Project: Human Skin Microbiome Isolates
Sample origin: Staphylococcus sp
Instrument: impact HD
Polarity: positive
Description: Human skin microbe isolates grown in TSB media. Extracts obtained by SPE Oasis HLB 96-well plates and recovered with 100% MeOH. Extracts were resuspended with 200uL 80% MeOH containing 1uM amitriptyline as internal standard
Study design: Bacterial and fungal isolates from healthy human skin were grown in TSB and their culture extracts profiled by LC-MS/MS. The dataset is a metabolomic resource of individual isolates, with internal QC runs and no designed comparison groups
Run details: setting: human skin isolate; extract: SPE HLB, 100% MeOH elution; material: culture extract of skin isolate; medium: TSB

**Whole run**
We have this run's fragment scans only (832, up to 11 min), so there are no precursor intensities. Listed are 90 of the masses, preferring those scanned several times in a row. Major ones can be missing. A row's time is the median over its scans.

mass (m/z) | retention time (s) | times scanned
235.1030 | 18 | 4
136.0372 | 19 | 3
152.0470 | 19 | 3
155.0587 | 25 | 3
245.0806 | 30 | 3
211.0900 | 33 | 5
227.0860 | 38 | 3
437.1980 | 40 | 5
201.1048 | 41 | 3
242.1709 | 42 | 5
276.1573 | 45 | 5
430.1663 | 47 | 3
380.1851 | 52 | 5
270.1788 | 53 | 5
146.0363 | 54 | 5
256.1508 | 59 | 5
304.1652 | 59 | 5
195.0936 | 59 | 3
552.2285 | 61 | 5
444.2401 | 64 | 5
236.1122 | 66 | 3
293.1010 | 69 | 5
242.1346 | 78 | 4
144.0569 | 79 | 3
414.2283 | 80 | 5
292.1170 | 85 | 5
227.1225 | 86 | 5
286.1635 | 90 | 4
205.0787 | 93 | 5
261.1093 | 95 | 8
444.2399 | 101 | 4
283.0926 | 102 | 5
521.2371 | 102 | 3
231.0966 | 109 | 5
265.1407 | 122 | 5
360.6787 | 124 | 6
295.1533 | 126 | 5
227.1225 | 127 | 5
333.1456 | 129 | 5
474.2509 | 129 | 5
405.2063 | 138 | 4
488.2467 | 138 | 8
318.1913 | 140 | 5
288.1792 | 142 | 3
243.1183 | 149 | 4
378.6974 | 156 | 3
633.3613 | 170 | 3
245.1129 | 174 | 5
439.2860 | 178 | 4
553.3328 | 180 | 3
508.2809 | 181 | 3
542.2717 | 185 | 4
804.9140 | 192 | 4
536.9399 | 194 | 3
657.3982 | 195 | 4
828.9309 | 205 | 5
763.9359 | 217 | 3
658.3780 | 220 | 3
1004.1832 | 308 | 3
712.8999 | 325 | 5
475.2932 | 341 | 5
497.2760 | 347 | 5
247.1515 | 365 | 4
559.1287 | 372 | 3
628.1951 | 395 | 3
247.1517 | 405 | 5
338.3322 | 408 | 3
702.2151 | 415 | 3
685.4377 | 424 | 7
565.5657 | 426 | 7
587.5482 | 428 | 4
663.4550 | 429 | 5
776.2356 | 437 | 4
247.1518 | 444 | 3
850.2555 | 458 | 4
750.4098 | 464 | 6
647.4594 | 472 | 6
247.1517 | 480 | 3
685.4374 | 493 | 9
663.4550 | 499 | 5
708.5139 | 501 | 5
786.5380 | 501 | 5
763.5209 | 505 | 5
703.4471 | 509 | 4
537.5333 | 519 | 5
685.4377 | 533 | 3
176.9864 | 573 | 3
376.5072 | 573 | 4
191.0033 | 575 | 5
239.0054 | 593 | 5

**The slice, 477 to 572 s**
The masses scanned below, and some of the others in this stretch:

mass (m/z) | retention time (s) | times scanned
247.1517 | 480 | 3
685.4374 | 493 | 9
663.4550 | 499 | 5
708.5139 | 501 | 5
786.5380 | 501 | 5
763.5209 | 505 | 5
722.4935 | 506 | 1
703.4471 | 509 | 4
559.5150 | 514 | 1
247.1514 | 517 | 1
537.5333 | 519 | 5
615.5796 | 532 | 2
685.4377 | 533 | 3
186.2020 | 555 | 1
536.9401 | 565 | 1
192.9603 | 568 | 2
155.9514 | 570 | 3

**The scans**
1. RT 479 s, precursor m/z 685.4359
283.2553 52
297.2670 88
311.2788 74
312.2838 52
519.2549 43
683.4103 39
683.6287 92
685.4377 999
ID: Ion formula probably C42H63NaO4P+. This ion alone may not settle the call.

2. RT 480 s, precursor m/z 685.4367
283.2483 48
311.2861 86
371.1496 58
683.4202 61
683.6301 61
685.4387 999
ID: Composition C42H63NaO4P+; not identified further. This ion alone may not settle the call.

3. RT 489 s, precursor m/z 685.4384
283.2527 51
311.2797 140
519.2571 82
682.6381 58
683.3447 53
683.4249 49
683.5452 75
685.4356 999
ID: Ion formula probably C42H63NaO4P+. This ion alone may not settle the call.

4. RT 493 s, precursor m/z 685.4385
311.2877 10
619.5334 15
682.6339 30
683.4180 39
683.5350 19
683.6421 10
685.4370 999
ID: Ion formula probably C42H63NaO4P+. This ion alone may not settle the call.

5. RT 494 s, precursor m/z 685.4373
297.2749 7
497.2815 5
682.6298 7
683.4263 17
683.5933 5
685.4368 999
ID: Composition C42H63NaO4P+; not identified further. This ion alone may not settle the call.

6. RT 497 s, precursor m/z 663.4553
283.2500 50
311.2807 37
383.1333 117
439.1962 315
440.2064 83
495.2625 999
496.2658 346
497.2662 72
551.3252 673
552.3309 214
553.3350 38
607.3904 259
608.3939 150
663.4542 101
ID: Composition C42H64O4P+; not identified further. This scan alone may not settle the call.

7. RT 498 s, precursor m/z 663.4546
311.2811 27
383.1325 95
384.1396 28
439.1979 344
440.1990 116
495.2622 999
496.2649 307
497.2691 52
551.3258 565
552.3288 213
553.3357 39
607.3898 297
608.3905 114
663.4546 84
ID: Composition C42H64O4P+; not identified further. This scan alone may not settle the call.

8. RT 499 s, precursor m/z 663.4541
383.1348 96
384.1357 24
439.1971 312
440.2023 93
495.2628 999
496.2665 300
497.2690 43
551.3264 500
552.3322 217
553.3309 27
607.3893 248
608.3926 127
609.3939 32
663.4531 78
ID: Composition C42H64O4P+; not identified further. This scan alone may not settle the call.

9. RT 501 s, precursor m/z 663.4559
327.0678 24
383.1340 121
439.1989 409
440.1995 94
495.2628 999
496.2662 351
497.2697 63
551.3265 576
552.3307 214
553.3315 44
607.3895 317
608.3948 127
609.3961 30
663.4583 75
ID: Composition C42H64O4P+; not identified further. This scan alone may not settle the call.

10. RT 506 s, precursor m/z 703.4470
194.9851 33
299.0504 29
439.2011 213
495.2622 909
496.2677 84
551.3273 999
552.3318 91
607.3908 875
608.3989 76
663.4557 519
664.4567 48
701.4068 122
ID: Ion formula probably C42H65NaO5P+. (p = 0.87).
Annotated peaks: 663.4557 = C42H64O4P+ (loss of HNaO); 495.2622 = C28H41NaO4P+; 439.2011 = C24H33NaO4P+

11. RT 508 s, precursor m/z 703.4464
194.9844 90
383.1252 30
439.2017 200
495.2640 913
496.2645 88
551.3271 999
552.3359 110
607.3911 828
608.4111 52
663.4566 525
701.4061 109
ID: Ion formula probably C42H65NaO5P+. (p = 0.87).
Annotated peaks: 607.3911 = C38H56O4P+ (loss of C4H9NaO); 495.2640 = C28H41NaO4P+; 439.2017 = C24H33NaO4P+

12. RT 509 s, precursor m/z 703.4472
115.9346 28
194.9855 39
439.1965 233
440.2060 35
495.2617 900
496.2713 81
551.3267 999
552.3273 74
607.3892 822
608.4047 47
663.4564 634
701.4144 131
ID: Ion formula probably C42H65NaO5P+.

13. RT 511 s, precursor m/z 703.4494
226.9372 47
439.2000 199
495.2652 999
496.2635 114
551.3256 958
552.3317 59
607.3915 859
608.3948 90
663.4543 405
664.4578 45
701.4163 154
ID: Ion formula probably C42H65NaO5P+. (p = 0.87).
Annotated peaks: 663.4543 = C42H64O4P+ (loss of HNaO); 607.3915 = C38H56O4P+ (loss of C4H9NaO); 551.3256 = C32H49NaO4P+; 439.2000 = C24H33NaO4P+

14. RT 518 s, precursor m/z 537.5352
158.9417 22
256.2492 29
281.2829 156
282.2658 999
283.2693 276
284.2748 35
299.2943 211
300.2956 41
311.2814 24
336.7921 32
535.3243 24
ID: Tentative formulas, best first: C34H69N2O2+, score 0.33.

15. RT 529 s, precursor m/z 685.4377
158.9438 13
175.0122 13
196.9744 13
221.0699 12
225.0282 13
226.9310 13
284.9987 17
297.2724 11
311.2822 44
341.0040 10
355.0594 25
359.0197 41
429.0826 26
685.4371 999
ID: Ion formula probably C42H63NaO4P+. This ion alone may not settle the call.

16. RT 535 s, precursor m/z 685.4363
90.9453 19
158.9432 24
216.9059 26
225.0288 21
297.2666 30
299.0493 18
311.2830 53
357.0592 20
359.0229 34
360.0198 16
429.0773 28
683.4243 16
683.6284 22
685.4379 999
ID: Ion formula probably C42H63NaO4P+. This ion alone may not settle the call.

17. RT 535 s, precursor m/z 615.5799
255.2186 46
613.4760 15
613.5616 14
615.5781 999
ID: Ion formula probably C38H76N2NaO2+. This scan alone may not settle the call. (p = 0.78)

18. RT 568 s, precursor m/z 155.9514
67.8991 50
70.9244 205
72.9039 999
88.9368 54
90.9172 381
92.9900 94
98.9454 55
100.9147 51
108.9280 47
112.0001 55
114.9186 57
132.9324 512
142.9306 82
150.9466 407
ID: Likely inorganic or metal-containing ion. (p = 0.80)

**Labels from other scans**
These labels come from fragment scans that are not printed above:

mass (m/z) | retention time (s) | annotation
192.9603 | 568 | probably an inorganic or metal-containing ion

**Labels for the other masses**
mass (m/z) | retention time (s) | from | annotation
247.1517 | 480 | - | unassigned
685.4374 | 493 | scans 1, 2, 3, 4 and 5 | tentatively C42H63NaO4P+
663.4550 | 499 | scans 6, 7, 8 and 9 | probably C42H64O4P+
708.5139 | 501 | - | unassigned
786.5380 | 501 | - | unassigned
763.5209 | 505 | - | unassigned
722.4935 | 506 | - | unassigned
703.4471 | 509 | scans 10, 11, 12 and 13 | tentatively C42H65NaO5P+
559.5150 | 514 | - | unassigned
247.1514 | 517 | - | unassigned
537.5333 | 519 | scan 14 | unassigned
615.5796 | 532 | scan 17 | tentatively C38H76N2NaO2+
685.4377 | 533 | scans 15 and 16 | tentatively C42H63NaO4P+
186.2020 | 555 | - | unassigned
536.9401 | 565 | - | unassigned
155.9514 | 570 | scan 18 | probably an inorganic or metal-containing ion